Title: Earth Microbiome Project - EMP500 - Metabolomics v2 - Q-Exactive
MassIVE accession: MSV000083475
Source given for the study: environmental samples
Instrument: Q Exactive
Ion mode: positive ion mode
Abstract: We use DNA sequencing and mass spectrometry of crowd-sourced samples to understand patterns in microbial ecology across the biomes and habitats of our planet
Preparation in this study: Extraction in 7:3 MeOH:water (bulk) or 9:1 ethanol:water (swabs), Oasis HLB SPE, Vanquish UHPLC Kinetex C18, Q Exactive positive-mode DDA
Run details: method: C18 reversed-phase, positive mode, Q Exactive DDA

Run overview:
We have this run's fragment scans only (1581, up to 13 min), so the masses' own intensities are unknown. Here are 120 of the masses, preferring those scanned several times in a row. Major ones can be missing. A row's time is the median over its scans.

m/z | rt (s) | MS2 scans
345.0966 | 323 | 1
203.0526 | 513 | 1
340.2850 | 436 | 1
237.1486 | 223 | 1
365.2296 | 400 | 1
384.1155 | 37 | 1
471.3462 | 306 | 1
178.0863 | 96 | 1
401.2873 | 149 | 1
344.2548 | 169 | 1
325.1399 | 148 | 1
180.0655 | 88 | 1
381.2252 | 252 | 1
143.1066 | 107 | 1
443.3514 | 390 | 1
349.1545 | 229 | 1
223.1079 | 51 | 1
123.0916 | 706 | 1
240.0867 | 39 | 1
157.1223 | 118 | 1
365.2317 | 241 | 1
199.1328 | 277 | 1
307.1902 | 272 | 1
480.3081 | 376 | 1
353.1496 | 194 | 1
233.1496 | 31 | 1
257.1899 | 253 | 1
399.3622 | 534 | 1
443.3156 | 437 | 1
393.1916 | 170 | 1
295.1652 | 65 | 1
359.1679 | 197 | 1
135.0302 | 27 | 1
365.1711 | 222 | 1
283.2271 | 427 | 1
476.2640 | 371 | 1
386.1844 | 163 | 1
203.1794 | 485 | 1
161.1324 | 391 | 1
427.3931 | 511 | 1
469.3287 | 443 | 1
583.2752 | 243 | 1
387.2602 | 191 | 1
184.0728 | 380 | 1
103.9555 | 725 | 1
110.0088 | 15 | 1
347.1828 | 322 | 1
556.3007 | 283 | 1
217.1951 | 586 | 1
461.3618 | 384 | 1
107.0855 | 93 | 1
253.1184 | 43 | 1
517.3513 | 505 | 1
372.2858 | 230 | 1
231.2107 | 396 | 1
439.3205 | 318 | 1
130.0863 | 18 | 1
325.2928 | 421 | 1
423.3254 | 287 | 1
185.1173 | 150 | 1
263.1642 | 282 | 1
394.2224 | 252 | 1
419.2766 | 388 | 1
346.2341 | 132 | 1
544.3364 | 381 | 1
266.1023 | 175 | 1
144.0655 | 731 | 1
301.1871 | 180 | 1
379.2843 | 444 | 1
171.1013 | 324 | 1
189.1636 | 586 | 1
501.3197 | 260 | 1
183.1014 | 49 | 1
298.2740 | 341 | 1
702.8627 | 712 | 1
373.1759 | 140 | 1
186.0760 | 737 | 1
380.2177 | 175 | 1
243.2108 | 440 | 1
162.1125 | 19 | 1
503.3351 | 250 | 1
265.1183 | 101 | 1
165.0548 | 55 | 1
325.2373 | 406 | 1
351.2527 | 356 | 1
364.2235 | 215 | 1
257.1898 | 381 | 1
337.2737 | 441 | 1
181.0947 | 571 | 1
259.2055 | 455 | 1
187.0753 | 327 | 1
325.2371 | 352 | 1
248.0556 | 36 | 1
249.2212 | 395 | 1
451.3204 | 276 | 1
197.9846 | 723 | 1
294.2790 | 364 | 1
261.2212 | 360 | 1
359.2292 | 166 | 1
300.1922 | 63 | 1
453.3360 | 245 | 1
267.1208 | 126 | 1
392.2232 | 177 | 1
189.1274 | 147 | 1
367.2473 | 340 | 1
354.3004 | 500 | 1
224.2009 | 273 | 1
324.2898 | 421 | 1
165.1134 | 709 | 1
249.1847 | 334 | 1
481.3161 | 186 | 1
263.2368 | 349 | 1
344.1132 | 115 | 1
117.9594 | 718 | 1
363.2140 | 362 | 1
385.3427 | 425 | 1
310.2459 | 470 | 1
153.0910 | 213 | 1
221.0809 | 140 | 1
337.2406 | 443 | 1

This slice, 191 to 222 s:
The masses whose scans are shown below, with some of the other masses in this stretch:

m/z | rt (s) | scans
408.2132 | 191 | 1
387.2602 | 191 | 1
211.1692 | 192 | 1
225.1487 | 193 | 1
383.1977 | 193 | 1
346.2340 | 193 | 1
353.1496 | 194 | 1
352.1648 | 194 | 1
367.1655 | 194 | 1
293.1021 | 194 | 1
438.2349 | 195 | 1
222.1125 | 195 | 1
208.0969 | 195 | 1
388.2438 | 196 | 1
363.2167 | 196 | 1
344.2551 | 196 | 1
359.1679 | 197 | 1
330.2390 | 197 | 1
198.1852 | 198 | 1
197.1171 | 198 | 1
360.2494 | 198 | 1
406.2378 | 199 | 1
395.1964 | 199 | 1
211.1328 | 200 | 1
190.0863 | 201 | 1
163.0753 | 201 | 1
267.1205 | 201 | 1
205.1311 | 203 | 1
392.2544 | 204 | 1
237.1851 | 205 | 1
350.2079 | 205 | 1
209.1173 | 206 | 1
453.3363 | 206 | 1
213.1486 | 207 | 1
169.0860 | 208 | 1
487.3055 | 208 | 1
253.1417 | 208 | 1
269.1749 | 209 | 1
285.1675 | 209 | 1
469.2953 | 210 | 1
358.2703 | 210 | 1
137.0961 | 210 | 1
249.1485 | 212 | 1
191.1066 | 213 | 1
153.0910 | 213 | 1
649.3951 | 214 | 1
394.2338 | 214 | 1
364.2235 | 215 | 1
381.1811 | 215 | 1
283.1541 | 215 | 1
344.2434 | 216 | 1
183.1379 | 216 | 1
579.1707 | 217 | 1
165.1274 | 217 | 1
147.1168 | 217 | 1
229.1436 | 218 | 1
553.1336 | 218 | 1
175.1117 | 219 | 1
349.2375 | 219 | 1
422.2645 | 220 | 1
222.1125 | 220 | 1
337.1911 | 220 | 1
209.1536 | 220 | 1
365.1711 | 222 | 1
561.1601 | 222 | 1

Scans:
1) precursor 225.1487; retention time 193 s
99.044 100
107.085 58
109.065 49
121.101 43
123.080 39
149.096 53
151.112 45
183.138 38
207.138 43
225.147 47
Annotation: C13H21O3+; most likely C13H20O3 as [M+H]+. No structure assigned.
Fragment ions:
225.147 C13H21O3+ precursor
207.138 C13H19O2+ (H2O lost)
183.138 C11H19O2+ (C2H2O lost)
151.112 C10H15O+ (C3H6O2 lost)
149.096 C10H13O+ (C3H8O2 lost)
123.080 C8H11O+
109.065 C7H9O+
107.085 C8H11+
99.044 C5H7O2+

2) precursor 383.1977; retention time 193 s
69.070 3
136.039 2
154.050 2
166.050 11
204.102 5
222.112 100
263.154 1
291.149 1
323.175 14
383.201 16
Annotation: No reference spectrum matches. Tentative formulas, best first: C22H27N2O4+, score 0.22.

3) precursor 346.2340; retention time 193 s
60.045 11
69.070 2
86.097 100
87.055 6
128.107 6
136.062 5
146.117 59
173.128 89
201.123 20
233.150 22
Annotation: C16H32N3O5+; most likely C16H31N3O5 as [M+H]+. No structure assigned.
Fragment ions:
233.150 C10H21N2O4+
201.123 C9H17N2O3+
173.128 C8H17N2O2+
146.117 C7H16NO2+
128.107 C7H14NO+
87.055 C3H7N2O+
86.097 C5H12N+
60.045 C2H6NO+

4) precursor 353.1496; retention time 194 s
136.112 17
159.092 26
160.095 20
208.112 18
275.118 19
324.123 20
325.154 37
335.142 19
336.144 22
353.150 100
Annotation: Tentative composition C20H21N2O4+.
Fragment ions:
353.150 C20H21N2O4+ precursor
325.154 C19H21N2O3+ (CO lost)
324.123 C19H18NO4+ (CH3N lost)
275.118 C18H15N2O+ (C2H6O3 lost)
208.112 C15H14N+
159.092 C10H11N2+
136.112 C9H14N+

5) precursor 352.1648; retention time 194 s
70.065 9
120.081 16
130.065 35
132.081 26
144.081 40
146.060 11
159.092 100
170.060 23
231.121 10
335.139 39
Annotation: Level 2: Trp-Phe | C20H21N3O3 | [M+H]+ | NC(Cc1c[nH]c2ccccc12)C(=O)NC(Cc1ccccc1)C(=O)O A positional isomer or stereoisomer could give the same spectrum. Class: Carboxylic acids and derivatives.
Fragment ions:
335.139 C20H19N2O3+ (NH3 lost)
170.060 C11H8NO+
159.092 C10H11N2+ tryptophan immonium
146.060 C9H8NO+
144.081 C10H10N+
132.081 C9H10N+ from *Cc1c[nH]c2ccccc12
130.065 C9H8N+ indolylmethyl (quinolinium)
120.081 C8H10N+ phenylalanine immonium

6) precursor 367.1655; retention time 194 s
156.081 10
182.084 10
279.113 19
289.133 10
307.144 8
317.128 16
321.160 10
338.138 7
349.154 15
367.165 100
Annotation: C21H23N2O4+; most likely C21H22N2O4 as [M+H]+. No structure assigned.
Candidates for C21H22N2O4 [M+H]+, with the chance of each:
CC=C1COC(O)C2(C(=O)OC)C1CC1=NCCc3c1n2c1ccccc31: 0.07
CC=C1C[N+]2([O-])CCC34C(=Nc5ccccc53)C2CC1C4(C=O)C(=O)OC: 0.04
picralinal, CC=C1CN2C3CC45c6ccccc6NC4(O3)C2CC1C5(C=O)C(=O)OC: 0.04
other: 0.85
Fragment ions:
367.165 C21H23N2O4+ precursor
349.154 C21H21N2O3+ (H2O lost)
338.138 C20H20NO4+ (CH3N lost)
321.160 C20H21N2O2+ (CH2O2 lost)
317.128 C20H17N2O2+
307.144 C19H19N2O2+ (C2H4O2 lost)
289.133 C19H17N2O+ (C2H6O3 lost)
279.113 C17H15N2O2+ (C4H8O2 lost)
182.084 C12H10N2+•
156.081 C11H10N+

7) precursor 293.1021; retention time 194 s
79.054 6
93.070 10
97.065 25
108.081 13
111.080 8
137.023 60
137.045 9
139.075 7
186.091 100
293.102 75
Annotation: Tentative composition C15H17O6+.

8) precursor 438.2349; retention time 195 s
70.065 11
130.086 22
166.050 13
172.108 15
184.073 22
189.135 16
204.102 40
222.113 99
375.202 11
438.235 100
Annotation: C20H32N5O6+; most likely C20H31N5O6 as [M+H]+. No structure assigned. Class: Carboxylic acids and derivatives.
Fragment ions:
438.235 C20H32N5O6+ precursor
375.202 C19H27N4O4+ (CH5NO2 lost)
222.113 C12H16NO3+
204.102 C12H14NO2+
189.135 C7H17N4O2+
172.108 C7H14N3O2+
166.050 C8H8NO3+
130.086 C6H12NO2+
70.065 C4H8N+

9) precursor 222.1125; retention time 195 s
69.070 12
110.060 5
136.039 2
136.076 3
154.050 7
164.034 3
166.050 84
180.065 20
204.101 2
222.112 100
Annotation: Ion formula C12H16NO3+; adduct and structure open.
Fragment ions:
222.112 C12H16NO3+ precursor
180.065 C9H10NO3+ (C3H6 lost)
166.050 C8H8NO3+ (C4H8 lost)
154.050 C7H8NO3+ (C5H8 lost)
110.060 C6H8NO+
69.070 C5H9+

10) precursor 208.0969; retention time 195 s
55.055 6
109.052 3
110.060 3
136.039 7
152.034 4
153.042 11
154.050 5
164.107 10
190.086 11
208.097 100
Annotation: C11H14NO3+; most likely C11H13NO3 as [M+H]+. No structure assigned.
Fragment ions:
208.097 C11H14NO3+ precursor
190.086 C11H12NO2+ (H2O lost)
164.107 C10H14NO+ (CO2 lost)
154.050 C7H8NO3+ (C4H6 lost)
153.042 C7H7NO3+•
152.034 C7H6NO3+ (C4H8 lost)
136.039 C7H6NO2+ (C4H8O lost)
110.060 C6H8NO+ (C5H6O2 lost)
109.052 C6H7NO+•
55.055 C4H7+

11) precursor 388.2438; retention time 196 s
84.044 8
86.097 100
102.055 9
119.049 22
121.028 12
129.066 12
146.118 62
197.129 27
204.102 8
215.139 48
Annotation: C18H34N3O6+; most likely C18H33N3O6 as [M+H]+. No structure assigned. Class: Polypeptides.
Fragment ions:
215.139 C10H19N2O3+
204.102 C12H14NO2+
197.129 C10H17N2O2+
146.118 C7H16NO2+
129.066 C5H9N2O2+
121.028 C7H5O2+
119.049 C8H7O+
102.055 C4H8NO2+
86.097 C5H12N+
84.044 C4H6NO+

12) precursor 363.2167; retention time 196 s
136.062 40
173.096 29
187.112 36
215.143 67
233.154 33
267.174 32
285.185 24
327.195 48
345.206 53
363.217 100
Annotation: Ion formula C21H31O5+; adduct and structure open.
Fragment ions:
363.217 C21H31O5+ precursor
345.206 C21H29O4+ (H2O lost)
327.195 C21H27O3+ (2 H2O lost)
285.185 C19H25O2+ (C2H6O3 lost)
267.174 C19H23O+
233.154 C15H21O2+
215.143 C15H19O+
187.112 C13H15O+
173.096 C12H13O+

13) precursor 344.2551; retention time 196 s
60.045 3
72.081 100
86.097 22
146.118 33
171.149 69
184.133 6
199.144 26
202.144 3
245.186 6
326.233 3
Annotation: C17H34N3O4+; most likely C17H33N3O4 as [M+H]+. No structure assigned. Class: Polypeptides.
Candidates for C17H33N3O4 [M+H]+, with the chance of each:
CCC(C)C(NC(=O)C(NC(=O)C(N)C(C)C)C(C)C)C(=O)OC (in silico): 0.10
other: 0.90
Fragment ions:
245.186 C12H25N2O3+ (C5H9NO lost)
199.144 C10H19N2O2+
184.133 C10H18NO2+
171.149 C9H19N2O+
146.118 C7H16NO2+
86.097 C5H12N+
72.081 C4H10N+

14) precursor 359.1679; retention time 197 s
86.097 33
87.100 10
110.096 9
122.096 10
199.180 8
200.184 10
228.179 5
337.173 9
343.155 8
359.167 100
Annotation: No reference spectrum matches. No confident formula. Low-mass fragments fit 122.096 C8H12N+, 110.096 C7H12N+, 86.097 C5H12N+. Commonly read as 86.097 (leucine or isoleucine immonium), though other structures fit.

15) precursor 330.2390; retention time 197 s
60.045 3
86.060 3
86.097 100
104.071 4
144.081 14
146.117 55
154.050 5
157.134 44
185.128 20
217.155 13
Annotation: C16H32N3O4+; most likely C16H31N3O4 as [M+H]+. No structure assigned. Class: Polypeptides.
Fragment ions:
217.155 C10H21N2O3+
185.128 C9H17N2O2+
157.134 C8H17N2O+
154.050 C7H8NO3+
146.117 C7H16NO2+
144.081 C10H10N+
104.071 C4H10NO2+
86.097 C5H12N+

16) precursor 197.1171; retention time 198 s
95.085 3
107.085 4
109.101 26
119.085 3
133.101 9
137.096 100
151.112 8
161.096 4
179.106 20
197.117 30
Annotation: Ion formula C11H17O3+; adduct and structure open.
Fragment ions:
197.117 C11H17O3+ precursor
179.106 C11H15O2+ (H2O lost)
161.096 C11H13O+ (2 H2O lost)
151.112 C10H15O+ (CH2O2 lost)
137.096 C9H13O+ (C2H4O2 lost)
109.101 C8H13+ (C3H4O3 lost)
107.085 C8H11+ (C3H6O3 lost)

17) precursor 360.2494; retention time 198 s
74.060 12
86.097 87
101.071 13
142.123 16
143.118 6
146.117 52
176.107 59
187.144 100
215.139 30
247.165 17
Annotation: C17H34N3O5+; most likely C17H33N3O5 as [M+H]+. No structure assigned. Class: Polypeptides.
Fragment ions:
247.165 C11H23N2O4+
215.139 C10H19N2O3+
187.144 C9H19N2O2+
176.107 C11H14NO+
146.117 C7H16NO2+
143.118 C7H15N2O+
142.123 C8H16NO+
101.071 C4H9N2O+
86.097 C5H12N+
74.060 C3H8NO+

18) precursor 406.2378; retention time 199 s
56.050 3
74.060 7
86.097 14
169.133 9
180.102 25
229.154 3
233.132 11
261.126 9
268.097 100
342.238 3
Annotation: C18H36N3O5S+; most likely C18H35N3O5S as [M+H]+. No structure assigned. Class: Polypeptides. This scan alone may not settle the call.
Fragment ions:
268.097 C8H18N3O5S+
261.126 C11H21N2O3S+
233.132 C10H21N2O2S+
180.102 C10H14NO2+
169.133 C9H17N2O+
86.097 C5H12N+
74.060 C3H8NO+

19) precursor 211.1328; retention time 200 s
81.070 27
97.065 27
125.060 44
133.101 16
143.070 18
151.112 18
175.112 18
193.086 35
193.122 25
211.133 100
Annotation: Ion formula C12H19O3+; adduct and structure open.
Fragment ions:
211.133 C12H19O3+ precursor
193.122 C12H17O2+ (H2O lost)
175.112 C12H15O+ (2 H2O lost)
151.112 C10H15O+ (C2H4O2 lost)
143.070 C7H11O3+ (C5H8 lost)
125.060 C7H9O2+ (C5H10O lost)
97.065 C6H9O+
81.070 C6H9+

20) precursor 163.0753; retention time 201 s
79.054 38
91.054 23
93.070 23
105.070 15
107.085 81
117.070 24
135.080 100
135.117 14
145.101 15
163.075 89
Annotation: Ion formula C10H11O2+; adduct and structure open.
Fragment ions:
163.075 C10H11O2+ precursor
135.080 C9H11O+ (CO lost)
117.070 C9H9+ (CH2O2 lost)
107.085 C8H11+ (C2O2 lost)
105.070 C8H9+ (C2H2O2 lost)
93.070 C7H9+ (C3H2O2 lost)
91.054 C7H7+ (C3H4O2 lost)
79.054 C6H7+ (C4H4O2 lost)

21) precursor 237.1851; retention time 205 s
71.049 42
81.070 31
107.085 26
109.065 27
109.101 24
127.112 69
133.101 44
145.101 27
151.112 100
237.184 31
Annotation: Ion formula C15H25O2+; adduct and structure open.
Fragment ions:
237.184 C15H25O2+ precursor
151.112 C10H15O+ (C5H10O lost)
127.112 C8H15O+
109.101 C8H13+
109.065 C7H9O+
107.085 C8H11+
81.070 C6H9+
71.049 C4H7O+

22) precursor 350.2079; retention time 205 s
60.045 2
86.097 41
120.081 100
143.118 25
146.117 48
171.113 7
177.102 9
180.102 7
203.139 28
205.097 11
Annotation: C18H28N3O4+; most likely C18H27N3O4 as [M+H]+. No structure assigned.
Fragment ions:
205.097 C11H13N2O2+
203.139 C9H19N2O3+
180.102 C10H14NO2+
177.102 C10H13N2O+
171.113 C8H15N2O2+
146.117 C7H16NO2+
143.118 C7H15N2O+
120.081 C8H10N+
86.097 C5H12N+

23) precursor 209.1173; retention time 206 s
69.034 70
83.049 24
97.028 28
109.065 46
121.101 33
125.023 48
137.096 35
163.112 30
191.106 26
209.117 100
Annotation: Ion formula C12H17O3+; adduct and structure open.
Fragment ions:
209.117 C12H17O3+ precursor
191.106 C12H15O2+ (H2O lost)
163.112 C11H15O+ (CH2O2 lost)
137.096 C9H13O+ (C3H4O2 lost)
125.023 C6H5O3+ (C6H12 lost)
109.065 C7H9O+
97.028 C5H5O2+
83.049 C5H7O+
69.034 C4H5O+

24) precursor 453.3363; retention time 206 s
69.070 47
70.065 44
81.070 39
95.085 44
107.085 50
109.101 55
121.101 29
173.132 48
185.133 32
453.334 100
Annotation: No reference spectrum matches. No confident formula. Low-mass fragments fit 173.132 C13H17+, 109.101 C8H13+, 107.085 C8H11+, 95.085 C7H11+, 81.070 C6H9+, 70.065 C4H8N+, 69.070 C5H9+. Commonly read as 70.065 (proline immonium), though other structures fit.

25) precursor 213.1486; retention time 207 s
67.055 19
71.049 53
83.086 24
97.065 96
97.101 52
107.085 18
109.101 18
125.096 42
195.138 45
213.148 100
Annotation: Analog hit: 12-Hydroxy lauric acid | O=C(O)CCCCCCCCCCCO | [M+H-H2O]+ | delta +13.9793 | +O -H2. That gives C12H21O3+. The formula is firmer than the structure.
Fragment ions:
213.148 C12H21O3+ precursor
195.138 C12H19O2+ (H2O lost)
125.096 C8H13O+ (C4H8O2 lost)
109.101 C8H13+
107.085 C8H11+
97.101 C7H13+
97.065 C6H9O+
83.086 C6H11+
71.049 C4H7O+
67.055 C5H7+

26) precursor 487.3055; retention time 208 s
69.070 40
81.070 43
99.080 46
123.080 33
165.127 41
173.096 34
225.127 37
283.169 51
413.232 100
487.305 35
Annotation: Ion formula C29H43O6+; adduct and structure open. Class: Steroids and steroid derivatives.
Fragment ions:
487.305 C29H43O6+ precursor
413.232 C25H33O5+ (C4H10O lost)
283.169 C19H23O2+
225.127 C16H17O+
173.096 C12H13O+
165.127 C11H17O+
123.080 C8H11O+
99.080 C6H11O+
81.070 C6H9+
69.070 C5H9+

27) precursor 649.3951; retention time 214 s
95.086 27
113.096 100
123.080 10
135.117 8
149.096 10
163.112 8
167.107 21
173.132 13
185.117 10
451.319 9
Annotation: Ion formula C36H57O10+; adduct and structure open. Class: Steroids and steroid derivatives.
Fragment ions:
451.319 C30H43O3+
185.117 C10H17O3+
173.132 C13H17+
167.107 C10H15O2+
163.112 C11H15O+
149.096 C10H13O+
123.080 C8H11O+
113.096 C7H13O+
95.086 C7H11+

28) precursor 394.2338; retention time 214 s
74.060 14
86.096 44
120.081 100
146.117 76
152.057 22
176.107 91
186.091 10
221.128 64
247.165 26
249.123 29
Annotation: C20H32N3O5+; most likely C20H31N3O5 as [M+H]+. No structure assigned. Class: Polypeptides.
Candidates for C20H31N3O5 [M+H]+, with the chance of each:
COC(=O)C(CC(C)C)NC(=O)C(NC(=O)C(N)Cc1ccccc1)C(C)O (in silico): 0.09
CCC(C)C(NC(=O)C(NC(=O)C(N)Cc1ccccc1)C(C)O)C(=O)OC (in silico): 0.05
other: 0.86
Fragment ions:
249.123 C13H17N2O3+
247.165 C11H23N2O4+
221.128 C12H17N2O2+
186.091 C12H12NO+
176.107 C11H14NO+
146.117 C7H16NO2+
120.081 C8H10N+
86.096 C5H12N+
74.060 C3H8NO+

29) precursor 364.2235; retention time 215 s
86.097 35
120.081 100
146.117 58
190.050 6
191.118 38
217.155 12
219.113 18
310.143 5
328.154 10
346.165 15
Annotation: C19H30N3O4+; most likely C19H29N3O4 as [M+H]+. No structure assigned. Class: Polypeptides.
Candidates for C19H29N3O4 [M+H]+, with the chance of each:
COC(=O)C(CC(C)C)NC(=O)C(Cc1ccccc1)NC(=O)C(C)N (in silico): 0.14
other: 0.86
Fragment ions:
219.113 C12H15N2O2+
217.155 C10H21N2O3+
191.118 C11H15N2O+
190.050 C10H8NO3+
146.117 C7H16NO2+
120.081 C8H10N+
86.097 C5H12N+

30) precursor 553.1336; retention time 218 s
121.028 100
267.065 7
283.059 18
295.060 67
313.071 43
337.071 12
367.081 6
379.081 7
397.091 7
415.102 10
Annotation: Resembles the [M+H]+ spectrum of Vitexin 2''-O-p-coumarate (O=C(C=Cc1ccc(O)cc1)OC1C(c2c(O)cc(O)c3c(=O)cc(-c4ccc(O)cc4)oc23)OC(CO)C(O)C1O, m/z 579.1497); the precursor differs by -C2H2. So [M+H]+ of C28H24O12. The formula is firmer than the structure.
Fragment ions:
415.102 C21H19O9+
397.091 C21H17O8+
379.081 C21H15O7+
367.081 C20H15O7+
337.071 C19H13O6+
313.071 C17H13O6+
295.060 C17H11O5+
267.065 C16H11O4+
121.028 C7H5O2+

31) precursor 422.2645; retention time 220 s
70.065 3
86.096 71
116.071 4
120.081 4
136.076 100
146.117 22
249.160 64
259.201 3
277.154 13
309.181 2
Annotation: C22H36N3O5+; most likely C22H35N3O5 as [M+H]+. No structure assigned.
Fragment ions:
277.154 C15H21N2O3+
249.160 C14H21N2O2+
146.117 C7H16NO2+
136.076 C8H10NO+
120.081 C8H10N+
86.096 C5H12N+

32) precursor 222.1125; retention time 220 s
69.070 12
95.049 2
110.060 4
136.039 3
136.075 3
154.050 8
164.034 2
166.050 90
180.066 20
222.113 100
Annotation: Ion formula C12H16NO3+; adduct and structure open.
Fragment ions:
222.113 C12H16NO3+ precursor
180.066 C9H10NO3+ (C3H6 lost)
166.050 C8H8NO3+ (C4H8 lost)
154.050 C7H8NO3+ (C5H8 lost)
110.060 C6H8NO+
69.070 C5H9+

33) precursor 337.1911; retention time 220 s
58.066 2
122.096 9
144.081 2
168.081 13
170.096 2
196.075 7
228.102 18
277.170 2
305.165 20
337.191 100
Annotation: Ion formula C21H25N2O2+; adduct and structure open. Class: Plumeran-type alkaloids.
Fragment ions:
337.191 C21H25N2O2+ precursor
305.165 C20H21N2O+ (CH4O lost)
277.170 C19H21N2+ (C2H4O2 lost)
228.102 C14H14NO2+
196.075 C13H10NO+
170.096 C12H12N+
168.081 C12H10N+
144.081 C10H10N+
122.096 C8H12N+
58.066 C3H8N+

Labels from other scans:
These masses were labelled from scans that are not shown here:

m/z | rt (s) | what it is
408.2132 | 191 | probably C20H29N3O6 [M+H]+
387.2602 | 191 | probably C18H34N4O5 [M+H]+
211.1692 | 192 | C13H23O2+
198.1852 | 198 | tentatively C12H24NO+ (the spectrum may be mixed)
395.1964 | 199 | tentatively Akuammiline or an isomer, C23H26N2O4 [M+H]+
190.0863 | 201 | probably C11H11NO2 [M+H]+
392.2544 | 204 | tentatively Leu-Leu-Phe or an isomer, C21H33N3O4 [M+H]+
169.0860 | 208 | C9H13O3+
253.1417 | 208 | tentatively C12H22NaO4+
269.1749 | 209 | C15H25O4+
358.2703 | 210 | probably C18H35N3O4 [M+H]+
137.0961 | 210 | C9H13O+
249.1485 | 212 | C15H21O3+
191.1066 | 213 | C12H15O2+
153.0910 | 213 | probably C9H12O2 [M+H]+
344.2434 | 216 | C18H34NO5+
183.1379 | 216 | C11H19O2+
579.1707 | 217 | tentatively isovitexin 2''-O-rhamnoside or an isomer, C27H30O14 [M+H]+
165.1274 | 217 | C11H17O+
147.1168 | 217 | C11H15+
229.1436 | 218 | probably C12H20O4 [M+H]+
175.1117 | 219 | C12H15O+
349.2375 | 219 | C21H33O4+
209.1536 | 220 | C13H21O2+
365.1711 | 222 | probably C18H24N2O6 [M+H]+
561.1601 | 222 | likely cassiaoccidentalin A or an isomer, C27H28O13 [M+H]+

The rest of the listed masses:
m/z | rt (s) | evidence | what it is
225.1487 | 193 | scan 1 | probably C13H20O3 [M+H]+
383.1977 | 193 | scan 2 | no label
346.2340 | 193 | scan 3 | probably C16H31N3O5 [M+H]+
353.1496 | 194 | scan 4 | tentatively C20H21N2O4+
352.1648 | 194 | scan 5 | putatively Trp-Phe, C20H21N3O3 [M+H]+
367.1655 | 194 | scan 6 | probably C21H22N2O4 [M+H]+
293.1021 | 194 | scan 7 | tentatively C15H17O6+
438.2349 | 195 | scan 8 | probably C20H31N5O6 [M+H]+
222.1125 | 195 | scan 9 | C12H16NO3+
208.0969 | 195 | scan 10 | probably C11H13NO3 [M+H]+
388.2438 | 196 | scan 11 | probably C18H33N3O6 [M+H]+
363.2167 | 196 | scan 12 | C21H31O5+
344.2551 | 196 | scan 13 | probably C17H33N3O4 [M+H]+
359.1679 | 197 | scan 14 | no label
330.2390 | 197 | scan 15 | probably C16H31N3O4 [M+H]+
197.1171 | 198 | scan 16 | C11H17O3+
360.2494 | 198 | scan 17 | probably C17H33N3O5 [M+H]+
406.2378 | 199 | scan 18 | probably C18H35N3O5S [M+H]+
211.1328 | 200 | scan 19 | C12H19O3+
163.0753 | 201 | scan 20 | C10H11O2+
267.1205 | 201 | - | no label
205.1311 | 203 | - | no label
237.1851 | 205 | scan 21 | C15H25O2+
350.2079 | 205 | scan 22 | probably C18H27N3O4 [M+H]+
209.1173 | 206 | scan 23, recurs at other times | C12H17O3+ (perhaps background, or a peak's tail)
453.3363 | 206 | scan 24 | no label
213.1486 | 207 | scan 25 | C12H21O3+
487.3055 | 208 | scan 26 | C29H43O6+
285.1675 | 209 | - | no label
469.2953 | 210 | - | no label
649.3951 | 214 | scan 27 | C36H57O10+
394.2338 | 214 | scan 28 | probably C20H31N3O5 [M+H]+
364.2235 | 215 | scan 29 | probably C19H29N3O4 [M+H]+
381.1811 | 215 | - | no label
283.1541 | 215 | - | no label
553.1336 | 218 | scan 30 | probably C28H24O12 [M+H]+
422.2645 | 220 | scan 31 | probably C22H35N3O5 [M+H]+
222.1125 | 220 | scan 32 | C12H16NO3+
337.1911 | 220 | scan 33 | C21H25N2O2+